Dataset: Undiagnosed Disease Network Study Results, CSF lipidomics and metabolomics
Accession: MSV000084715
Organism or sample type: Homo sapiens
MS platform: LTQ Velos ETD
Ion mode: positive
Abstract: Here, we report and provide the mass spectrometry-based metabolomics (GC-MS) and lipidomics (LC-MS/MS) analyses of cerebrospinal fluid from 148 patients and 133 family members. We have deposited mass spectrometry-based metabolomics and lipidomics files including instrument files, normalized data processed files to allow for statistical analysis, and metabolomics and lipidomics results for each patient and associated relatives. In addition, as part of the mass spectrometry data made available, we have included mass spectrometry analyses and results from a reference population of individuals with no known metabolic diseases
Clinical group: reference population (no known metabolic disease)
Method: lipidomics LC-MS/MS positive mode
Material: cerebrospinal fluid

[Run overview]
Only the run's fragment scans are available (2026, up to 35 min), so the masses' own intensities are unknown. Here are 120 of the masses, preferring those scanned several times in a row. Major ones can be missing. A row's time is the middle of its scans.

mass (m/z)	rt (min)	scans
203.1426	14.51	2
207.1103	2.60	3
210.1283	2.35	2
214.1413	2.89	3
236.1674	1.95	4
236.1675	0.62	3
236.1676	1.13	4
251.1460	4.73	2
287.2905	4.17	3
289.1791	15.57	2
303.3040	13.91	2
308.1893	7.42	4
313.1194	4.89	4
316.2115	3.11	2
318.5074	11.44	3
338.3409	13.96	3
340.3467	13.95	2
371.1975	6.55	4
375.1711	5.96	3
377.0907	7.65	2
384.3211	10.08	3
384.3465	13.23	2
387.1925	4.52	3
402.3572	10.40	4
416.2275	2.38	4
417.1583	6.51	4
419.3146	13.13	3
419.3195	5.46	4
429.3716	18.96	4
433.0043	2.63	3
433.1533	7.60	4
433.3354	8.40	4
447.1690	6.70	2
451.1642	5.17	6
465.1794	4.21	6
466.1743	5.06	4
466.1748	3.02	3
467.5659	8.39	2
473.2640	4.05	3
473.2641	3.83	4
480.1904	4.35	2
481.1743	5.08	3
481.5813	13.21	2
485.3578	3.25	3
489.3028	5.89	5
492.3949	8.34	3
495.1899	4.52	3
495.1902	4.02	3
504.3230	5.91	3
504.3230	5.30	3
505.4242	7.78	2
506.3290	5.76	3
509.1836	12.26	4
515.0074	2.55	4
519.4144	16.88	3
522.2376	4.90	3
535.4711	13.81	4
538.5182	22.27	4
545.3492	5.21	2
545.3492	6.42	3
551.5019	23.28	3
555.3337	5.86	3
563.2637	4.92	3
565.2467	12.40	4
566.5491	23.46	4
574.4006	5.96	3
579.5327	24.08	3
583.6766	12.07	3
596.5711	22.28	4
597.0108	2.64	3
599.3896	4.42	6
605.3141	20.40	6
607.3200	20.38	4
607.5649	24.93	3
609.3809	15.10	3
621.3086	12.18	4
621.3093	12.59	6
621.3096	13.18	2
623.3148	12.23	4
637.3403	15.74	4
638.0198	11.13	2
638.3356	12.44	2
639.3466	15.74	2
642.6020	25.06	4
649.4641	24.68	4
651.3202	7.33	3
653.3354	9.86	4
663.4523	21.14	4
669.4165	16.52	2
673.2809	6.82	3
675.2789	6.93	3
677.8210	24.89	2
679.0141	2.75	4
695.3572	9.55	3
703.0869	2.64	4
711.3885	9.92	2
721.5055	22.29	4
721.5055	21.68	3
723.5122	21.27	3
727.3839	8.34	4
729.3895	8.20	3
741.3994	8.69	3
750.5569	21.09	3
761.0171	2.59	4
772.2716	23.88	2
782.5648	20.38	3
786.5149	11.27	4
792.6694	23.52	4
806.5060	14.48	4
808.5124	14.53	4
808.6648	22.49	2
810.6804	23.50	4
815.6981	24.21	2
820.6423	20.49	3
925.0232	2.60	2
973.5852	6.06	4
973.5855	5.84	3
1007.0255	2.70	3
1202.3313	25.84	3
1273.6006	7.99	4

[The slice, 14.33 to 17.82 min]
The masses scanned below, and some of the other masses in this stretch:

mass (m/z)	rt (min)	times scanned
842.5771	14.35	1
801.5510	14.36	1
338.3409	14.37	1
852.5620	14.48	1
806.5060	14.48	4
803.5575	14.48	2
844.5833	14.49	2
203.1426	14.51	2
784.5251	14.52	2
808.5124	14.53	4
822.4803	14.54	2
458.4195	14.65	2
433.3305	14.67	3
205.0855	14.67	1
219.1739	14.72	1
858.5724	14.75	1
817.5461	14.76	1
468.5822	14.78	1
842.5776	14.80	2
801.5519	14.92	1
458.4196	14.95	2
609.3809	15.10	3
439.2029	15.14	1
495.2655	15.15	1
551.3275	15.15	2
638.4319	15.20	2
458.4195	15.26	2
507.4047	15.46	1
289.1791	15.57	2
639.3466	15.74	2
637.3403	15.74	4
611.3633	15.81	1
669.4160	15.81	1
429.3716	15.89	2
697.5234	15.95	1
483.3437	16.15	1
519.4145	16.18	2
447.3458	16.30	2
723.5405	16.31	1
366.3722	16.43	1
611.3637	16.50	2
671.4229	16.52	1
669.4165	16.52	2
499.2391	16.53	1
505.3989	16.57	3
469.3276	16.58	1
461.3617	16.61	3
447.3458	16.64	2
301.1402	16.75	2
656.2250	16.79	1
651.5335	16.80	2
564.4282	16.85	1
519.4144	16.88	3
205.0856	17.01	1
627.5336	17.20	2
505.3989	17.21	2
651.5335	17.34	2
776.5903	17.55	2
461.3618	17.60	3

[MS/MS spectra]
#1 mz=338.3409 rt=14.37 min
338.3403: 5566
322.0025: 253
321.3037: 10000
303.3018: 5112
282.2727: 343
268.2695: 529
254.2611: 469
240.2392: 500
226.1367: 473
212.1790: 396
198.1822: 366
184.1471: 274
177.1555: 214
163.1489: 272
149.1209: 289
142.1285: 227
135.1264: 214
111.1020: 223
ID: Best ion formula, uncertain: C22H44NO+. A better scan would help confirm this.

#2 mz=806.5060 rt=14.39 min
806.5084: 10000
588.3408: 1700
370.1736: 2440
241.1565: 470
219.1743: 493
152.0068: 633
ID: [M+Na]+ of C48H69N3O6; a weak lead is CC(C)Cc1cc(Cn2c(=O)n(Cc3cc(CC(C)C)c(O)c(C(C)(C)C)c3)c(=O)n(Cc3cc(CC(C)C)c(O)c(C(C)(C)C)c3)c2=O)cc(C(C)(C)C)c1O or something close to it. Estimated probability 0.51. Class: Benzene and substituted derivatives.
Annotated peaks:
  152.0068 C3H3N3NaO3+
  806.5084 C48H69N3NaO6+ (precursor)

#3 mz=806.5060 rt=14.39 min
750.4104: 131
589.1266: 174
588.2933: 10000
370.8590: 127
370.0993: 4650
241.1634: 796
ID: C48H69N3NaO6+; most likely C48H69N3O6 as [M+Na]+. No structure assigned. Estimated probability 0.75. Class: Benzene and substituted derivatives. A better scan would help confirm this.

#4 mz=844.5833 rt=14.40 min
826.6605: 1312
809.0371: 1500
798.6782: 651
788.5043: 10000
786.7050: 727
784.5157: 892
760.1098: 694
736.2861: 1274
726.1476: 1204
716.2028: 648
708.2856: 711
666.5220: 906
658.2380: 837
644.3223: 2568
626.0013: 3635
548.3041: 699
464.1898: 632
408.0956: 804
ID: Best ion formula, uncertain: C49H83NO8P+. A better scan would help confirm this. Much of the strong signal is not assigned to this ion.

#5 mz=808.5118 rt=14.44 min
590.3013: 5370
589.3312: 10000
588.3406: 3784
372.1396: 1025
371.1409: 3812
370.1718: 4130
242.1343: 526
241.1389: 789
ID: Best ion formula, uncertain: C48H69N3NaO6+. The selected precursor is its M+2 isotope peak. Estimated probability 0.52.

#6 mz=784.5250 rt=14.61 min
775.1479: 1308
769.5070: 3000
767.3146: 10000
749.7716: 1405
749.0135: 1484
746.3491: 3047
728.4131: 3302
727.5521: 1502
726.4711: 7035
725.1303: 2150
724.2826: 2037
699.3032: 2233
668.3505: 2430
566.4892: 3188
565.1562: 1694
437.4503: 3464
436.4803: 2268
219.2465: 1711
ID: This mass peaks at the same time as that of scan 2, and the two masses fit one molecule, C48H69N3O6, as [M+Na]+ there and [M+H]+ here. That would make the ion C48H70N3O6+.

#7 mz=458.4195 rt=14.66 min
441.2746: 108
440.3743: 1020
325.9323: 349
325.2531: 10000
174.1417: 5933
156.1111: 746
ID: Best ion formula, uncertain: C27H56NO4+. A better scan would help confirm this.

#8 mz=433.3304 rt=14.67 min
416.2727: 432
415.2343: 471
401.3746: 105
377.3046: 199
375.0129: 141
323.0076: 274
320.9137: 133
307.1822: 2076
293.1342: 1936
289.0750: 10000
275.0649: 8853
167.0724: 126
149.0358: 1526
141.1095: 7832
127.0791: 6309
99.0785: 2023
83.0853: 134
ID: Best ion formula, uncertain: C27H45O4+. A better scan would help confirm this. Much of the strong signal is not assigned to this ion.

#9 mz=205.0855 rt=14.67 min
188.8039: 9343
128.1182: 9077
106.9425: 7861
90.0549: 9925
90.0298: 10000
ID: Best ion formula, uncertain: C12H13O3+. A better scan would help confirm this.

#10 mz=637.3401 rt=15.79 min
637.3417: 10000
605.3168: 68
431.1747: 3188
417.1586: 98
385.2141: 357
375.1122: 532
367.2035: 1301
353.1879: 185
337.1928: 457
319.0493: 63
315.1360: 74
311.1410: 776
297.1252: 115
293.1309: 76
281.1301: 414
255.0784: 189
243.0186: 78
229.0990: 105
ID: Tentative formulas, best first: C34H55O7P2+, score 0.15. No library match.

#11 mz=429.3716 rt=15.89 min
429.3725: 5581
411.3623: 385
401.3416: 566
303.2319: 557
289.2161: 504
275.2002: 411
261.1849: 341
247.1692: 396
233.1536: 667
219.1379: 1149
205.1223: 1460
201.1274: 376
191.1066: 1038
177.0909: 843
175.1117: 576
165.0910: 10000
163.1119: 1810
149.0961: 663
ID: The ion is C29H49O2+. Estimated probability 0.99. Class: Prenol lipids.
Chance of each structure for C29H48O2 [M+H]+:
  Cc1c(C)c2c(c(C)c1O)C=CC(C)(CCCC(C)CCCC(C)CCCC(C)C)O2: 0.27
  C=C(C)C(CCC(C)CCCC(C)C)CCC1(C)CCc2c(C)c(O)c(C)c(C)c2O1: 0.04
  not listed: 0.69
Annotated peaks:
  149.0961 C10H13O+
  163.1119 C11H15O+
  165.0910 C10H13O2+
  175.1117 C12H15O+
  177.0909 C11H13O2+
  191.1066 C12H15O2+
  205.1223 C13H17O2+
  219.1379 C14H19O2+
  233.1536 C15H21O2+
  275.2002 C18H27O2+
  289.2161 C19H29O2+
  303.2319 C20H31O2+
  401.3416 C27H45O2+
  429.3725 C29H49O2+ (precursor)

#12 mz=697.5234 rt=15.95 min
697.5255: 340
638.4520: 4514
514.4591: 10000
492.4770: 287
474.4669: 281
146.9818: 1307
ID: Lipid SM 32:1;O2 (C37H75N2O6P, [M+Na]+); chains and positions are not fixed. Estimated probability 0.97.
Annotated peaks:
  638.4520 C34H66NNaO6P+
  697.5255 C37H75N2NaO6P+ (precursor)

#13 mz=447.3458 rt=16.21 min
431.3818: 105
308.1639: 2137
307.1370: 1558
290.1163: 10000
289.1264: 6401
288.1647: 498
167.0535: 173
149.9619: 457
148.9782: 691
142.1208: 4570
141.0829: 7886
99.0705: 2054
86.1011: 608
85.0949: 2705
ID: Best ion formula, uncertain: C28H47O4+. A better scan would help confirm this. Much of the strong signal is not assigned to this ion.

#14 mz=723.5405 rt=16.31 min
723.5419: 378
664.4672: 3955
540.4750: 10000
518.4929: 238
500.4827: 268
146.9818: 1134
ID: Likely the lipid SM 34:2;O2 (C39H77N2O6P, [M+Na]+). A better scan would help confirm this. Estimated probability 0.90.
Annotated peaks:
  664.4672 C36H68NNaO6P+
  723.5419 C39H77N2NaO6P+ (precursor)

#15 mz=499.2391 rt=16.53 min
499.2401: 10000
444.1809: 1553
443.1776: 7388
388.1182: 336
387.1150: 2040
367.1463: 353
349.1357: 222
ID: Best ion formula, uncertain: C32H36O3P+. A better scan would help confirm this. Estimated probability 0.72.
Annotated peaks:
  387.1150 C24H20O3P+
  443.1776 C28H28O3P+
  499.2401 C32H36O3P+ (precursor)

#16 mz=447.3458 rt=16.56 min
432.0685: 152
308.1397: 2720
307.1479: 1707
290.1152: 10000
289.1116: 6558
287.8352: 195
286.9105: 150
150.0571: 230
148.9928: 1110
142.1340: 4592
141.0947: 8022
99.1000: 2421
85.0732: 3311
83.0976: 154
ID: Best ion formula, uncertain: C28H47O4+. A better scan would help confirm this. Much of the strong signal is not assigned to this ion.

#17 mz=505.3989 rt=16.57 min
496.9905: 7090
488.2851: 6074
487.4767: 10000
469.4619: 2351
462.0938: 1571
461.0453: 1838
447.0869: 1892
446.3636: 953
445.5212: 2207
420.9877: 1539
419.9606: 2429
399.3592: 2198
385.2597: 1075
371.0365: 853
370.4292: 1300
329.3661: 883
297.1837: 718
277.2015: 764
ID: Best ion formula, uncertain: C30H53N2O4+. A better scan would help confirm this. Much of the strong signal is not assigned to this ion.

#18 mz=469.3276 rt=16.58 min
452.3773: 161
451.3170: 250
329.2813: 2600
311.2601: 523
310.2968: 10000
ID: Best ion formula, uncertain: C28H46NaO4+. Another ion of the same compound would help confirm this.

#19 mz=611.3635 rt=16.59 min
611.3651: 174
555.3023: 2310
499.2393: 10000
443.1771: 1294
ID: Best ion formula, uncertain: C40H52O3P+. Estimated probability 0.66. Class: Benzene and substituted derivatives.
Chance of each structure for C40H51O3P [M+H]+:
  CC(C)(C)c1ccc(OP(Oc2ccc(-c3ccccc3)cc2)Oc2ccc(C(C)(C)C)cc2C(C)(C)C)c(C(C)(C)C)c1 (in silico): 0.10
  not listed: 0.90
Annotated peaks:
  443.1771 C28H28O3P+
  499.2393 C32H36O3P+
  555.3023 C36H44O3P+
  611.3651 C40H52O3P+ (precursor)

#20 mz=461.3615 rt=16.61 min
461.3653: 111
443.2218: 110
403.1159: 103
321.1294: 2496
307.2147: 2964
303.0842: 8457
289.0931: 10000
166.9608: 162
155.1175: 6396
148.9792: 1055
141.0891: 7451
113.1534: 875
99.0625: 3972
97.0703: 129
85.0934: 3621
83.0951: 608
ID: The ion is C29H49O4+. A better scan would help confirm this. Much of the strong signal is not assigned to this ion.

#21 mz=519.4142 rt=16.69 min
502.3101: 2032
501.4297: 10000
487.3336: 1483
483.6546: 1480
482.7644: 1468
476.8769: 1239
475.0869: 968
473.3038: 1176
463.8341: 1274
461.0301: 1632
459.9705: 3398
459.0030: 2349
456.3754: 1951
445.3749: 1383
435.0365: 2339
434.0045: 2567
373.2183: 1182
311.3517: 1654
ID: Best ion formula, uncertain: C31H55N2O4+. A better scan would help confirm this. Much of the strong signal is not assigned to this ion.

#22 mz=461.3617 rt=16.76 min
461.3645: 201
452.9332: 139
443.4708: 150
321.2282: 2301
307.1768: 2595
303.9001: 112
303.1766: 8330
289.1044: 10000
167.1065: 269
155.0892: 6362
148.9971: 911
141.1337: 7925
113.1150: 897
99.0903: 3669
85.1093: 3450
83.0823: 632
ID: The ion is C29H49O4+. A better scan would help confirm this. Much of the strong signal is not assigned to this ion.

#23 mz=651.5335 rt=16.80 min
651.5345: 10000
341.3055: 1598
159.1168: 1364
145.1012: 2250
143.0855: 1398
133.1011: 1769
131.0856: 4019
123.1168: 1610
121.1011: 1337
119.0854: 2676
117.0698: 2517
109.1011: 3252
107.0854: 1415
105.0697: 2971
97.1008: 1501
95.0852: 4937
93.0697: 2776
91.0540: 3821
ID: C43H71O4+; most likely C43H72O5 as [M+H-H2O]+. No structure assigned. Estimated probability 0.95.
Annotated peaks:
  91.0540 C7H7+
  93.0697 C7H9+
  95.0852 C7H11+
  97.1008 C7H13+
  105.0697 C8H9+
  107.0854 C8H11+
  109.1011 C8H13+
  117.0698 C9H9+
  119.0854 C9H11+
  121.1011 C9H13+
  123.1168 C9H15+
  131.0856 C10H11+
  133.1011 C10H13+
  143.0855 C11H11+
  145.1012 C11H13+
  159.1168 C12H15+
  341.3055 C21H41O3+
  651.5345 C43H71O4+ (precursor)

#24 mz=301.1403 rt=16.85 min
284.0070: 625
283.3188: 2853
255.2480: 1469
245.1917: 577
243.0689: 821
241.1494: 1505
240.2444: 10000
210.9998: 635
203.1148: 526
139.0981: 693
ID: The ion is C16H22NaO4+. Another ion of the same compound would help confirm this.

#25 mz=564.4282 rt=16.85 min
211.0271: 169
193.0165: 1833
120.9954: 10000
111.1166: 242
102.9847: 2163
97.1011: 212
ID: C30H62NO6S+; most likely C30H58O6S as [M+NH4]+. No structure assigned. Estimated probability 0.83.
Chance of each structure for C30H58O6S [M+NH4]+:
  Propanoic acid, 3,3'-sulfonylbis-, didodecyl ester, CCCCCCCCCCCCOC(=O)CCS(=O)(=O)CCC(=O)OCCCCCCCCCCCC: 0.46
  not listed: 0.54
Annotated peaks:
  102.9847 C3H3O2S+
  120.9954 C3H5O3S+
  193.0165 C6H9O5S+

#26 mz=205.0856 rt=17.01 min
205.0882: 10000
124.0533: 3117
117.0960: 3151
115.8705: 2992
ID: Best ion formula, uncertain: C12H13O3+.

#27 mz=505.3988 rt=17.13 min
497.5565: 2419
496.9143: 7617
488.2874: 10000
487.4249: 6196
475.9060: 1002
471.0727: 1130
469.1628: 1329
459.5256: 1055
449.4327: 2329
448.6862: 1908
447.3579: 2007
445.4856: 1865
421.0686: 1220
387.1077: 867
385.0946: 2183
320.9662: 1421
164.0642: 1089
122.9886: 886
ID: Best ion formula, uncertain: C30H53N2O4+. A better scan would help confirm this. Much of the strong signal is not assigned to this ion.

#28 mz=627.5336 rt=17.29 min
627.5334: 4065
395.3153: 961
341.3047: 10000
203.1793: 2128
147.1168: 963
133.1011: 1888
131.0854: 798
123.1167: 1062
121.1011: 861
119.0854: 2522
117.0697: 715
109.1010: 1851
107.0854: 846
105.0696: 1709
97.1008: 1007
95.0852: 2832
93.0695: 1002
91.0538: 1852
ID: Best ion formula, uncertain: C41H71O4+.
Annotated peaks:
  91.0538 C7H7+
  93.0695 C7H9+
  95.0852 C7H11+
  97.1008 C7H13+
  105.0696 C8H9+
  107.0854 C8H11+
  109.1010 C8H13+
  117.0697 C9H9+
  119.0854 C9H11+
  121.1011 C9H13+
  123.1167 C9H15+
  131.0854 C10H11+
  133.1011 C10H13+
  147.1168 C11H15+
  203.1793 C15H23+
  341.3047 C21H41O3+
  395.3153 C24H43O4+
  627.5334 C41H71O4+ (precursor)

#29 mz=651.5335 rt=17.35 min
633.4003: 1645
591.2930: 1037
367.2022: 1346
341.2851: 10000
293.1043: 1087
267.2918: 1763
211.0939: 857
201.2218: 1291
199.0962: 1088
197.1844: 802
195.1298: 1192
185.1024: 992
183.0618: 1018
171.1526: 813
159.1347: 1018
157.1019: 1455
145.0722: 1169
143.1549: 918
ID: C43H71O4+; most likely C43H72O5 as [M+H-H2O]+. No structure assigned. Estimated probability 0.88. Class: Glycerolipids. A better scan would help confirm this.
Annotated peaks:
  157.1019 C12H13+
  199.0962 C10H15O4+
  201.2218 C13H29O+
  341.2851 C24H37O+

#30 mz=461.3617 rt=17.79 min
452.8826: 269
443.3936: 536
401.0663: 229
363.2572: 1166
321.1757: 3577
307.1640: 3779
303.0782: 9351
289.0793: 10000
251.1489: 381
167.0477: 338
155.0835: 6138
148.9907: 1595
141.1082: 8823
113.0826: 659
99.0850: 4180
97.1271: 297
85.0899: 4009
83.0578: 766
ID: Best ion formula, uncertain: C29H49O4+. A better scan would help confirm this. Much of the strong signal is not assigned to this ion.

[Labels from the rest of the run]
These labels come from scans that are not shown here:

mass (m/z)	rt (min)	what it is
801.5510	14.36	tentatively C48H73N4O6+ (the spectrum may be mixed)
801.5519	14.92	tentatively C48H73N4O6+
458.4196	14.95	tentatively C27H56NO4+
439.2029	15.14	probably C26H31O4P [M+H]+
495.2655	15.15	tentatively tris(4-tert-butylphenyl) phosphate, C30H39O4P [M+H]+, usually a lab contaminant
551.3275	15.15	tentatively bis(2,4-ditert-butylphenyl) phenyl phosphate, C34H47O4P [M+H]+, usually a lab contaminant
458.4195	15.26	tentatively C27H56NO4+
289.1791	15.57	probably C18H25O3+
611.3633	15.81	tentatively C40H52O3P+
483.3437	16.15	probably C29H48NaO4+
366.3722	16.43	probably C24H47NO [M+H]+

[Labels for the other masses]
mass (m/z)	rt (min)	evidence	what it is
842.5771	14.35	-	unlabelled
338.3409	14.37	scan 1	tentatively C22H44NO+
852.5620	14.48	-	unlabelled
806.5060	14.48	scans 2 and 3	tentatively CC(C)Cc1cc(Cn2c(=O)n(Cc3cc(CC(C)C)c(O)c(C(C)(C)C)c3)c(=O)n(Cc3cc(CC(C)C)c(O)c(C(C)(C)C)c3)c2=O)cc(C(C)(C)C)c1O or an isomer, C48H69N3O6 [M+Na]+, usually a lab contaminant
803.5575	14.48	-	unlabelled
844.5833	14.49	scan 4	tentatively C49H83NO8P+ (the spectrum may be mixed)
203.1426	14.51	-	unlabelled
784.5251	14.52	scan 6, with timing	probably [M+H]+ of the molecule that gives 806.5060 (C48H69N3O6), usually a lab contaminant
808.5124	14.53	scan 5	perhaps an isotope peak of C48H69N3NaO6+
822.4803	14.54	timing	probably [M+K]+ of the molecule that gives 806.5060 (C48H69N3O6), usually a lab contaminant
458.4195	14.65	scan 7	tentatively C27H56NO4+
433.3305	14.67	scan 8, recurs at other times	tentatively C27H45O4+ (the spectrum may be mixed) (perhaps background, or a peak's tail)
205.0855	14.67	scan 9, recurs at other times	tentatively C12H13O3+ (perhaps background, or a peak's tail)
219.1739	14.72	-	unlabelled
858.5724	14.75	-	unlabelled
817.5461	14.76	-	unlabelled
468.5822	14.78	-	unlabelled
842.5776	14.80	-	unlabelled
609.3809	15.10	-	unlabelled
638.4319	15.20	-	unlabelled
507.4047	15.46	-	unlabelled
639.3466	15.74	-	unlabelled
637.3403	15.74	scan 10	unlabelled
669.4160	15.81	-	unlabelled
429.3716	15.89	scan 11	C29H49O2+
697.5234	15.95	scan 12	SM 32:1;O2, C37H75N2O6P [M+Na]+
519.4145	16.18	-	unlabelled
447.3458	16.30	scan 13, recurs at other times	tentatively C28H47O4+ (the spectrum may be mixed) (perhaps background, or a peak's tail)
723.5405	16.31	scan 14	likely SM 34:2;O2, C39H77N2O6P [M+Na]+
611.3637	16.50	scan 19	tentatively C40H52O3P+
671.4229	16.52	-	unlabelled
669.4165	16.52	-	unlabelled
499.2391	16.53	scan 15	tentatively C32H36O3P+
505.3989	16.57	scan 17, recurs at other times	tentatively C30H53N2O4+ (the spectrum may be mixed) (perhaps background, or a peak's tail)
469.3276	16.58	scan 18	tentatively C28H46NaO4+
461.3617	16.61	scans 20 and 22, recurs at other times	probably C29H49O4+ (the spectrum may be mixed) (perhaps background, or a peak's tail)
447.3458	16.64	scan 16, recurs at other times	tentatively C28H47O4+ (the spectrum may be mixed) (perhaps background, or a peak's tail)
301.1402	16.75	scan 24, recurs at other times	probably C16H22NaO4+ (perhaps background, or a peak's tail)
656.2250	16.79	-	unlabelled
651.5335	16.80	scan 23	probably C43H72O5 [M+H-H2O]+
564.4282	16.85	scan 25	probably C30H58O6S [M+NH4]+
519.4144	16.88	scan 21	tentatively C31H55N2O4+ (the spectrum may be mixed)
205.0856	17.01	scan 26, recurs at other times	tentatively C12H13O3+ (perhaps background, or a peak's tail)
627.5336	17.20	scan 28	tentatively C41H71O4+
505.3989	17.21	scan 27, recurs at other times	tentatively C30H53N2O4+ (the spectrum may be mixed) (perhaps background, or a peak's tail)
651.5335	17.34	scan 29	probably C43H72O5 [M+H-H2O]+
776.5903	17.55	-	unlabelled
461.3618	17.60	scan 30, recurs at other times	tentatively C29H49O4+ (the spectrum may be mixed) (perhaps background, or a peak's tail)

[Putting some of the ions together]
- At 14.48 min, 3 masses probably come from one molecule, tentatively CC(C)Cc1cc(Cn2c(=O)n(Cc3cc(CC(C)C)c(O)c(C(C)(C)C)c3)c(=O)n(Cc3cc(CC(C)C)c(O)c(C(C)(C)C)c3)c2=O)cc(C(C)(C)C)c1O or an isomer (C48H69N3O6), usually a lab contaminant: 806.5060 [M+Na]+, 784.5251 [M+H]+ and 822.4803 [M+K]+.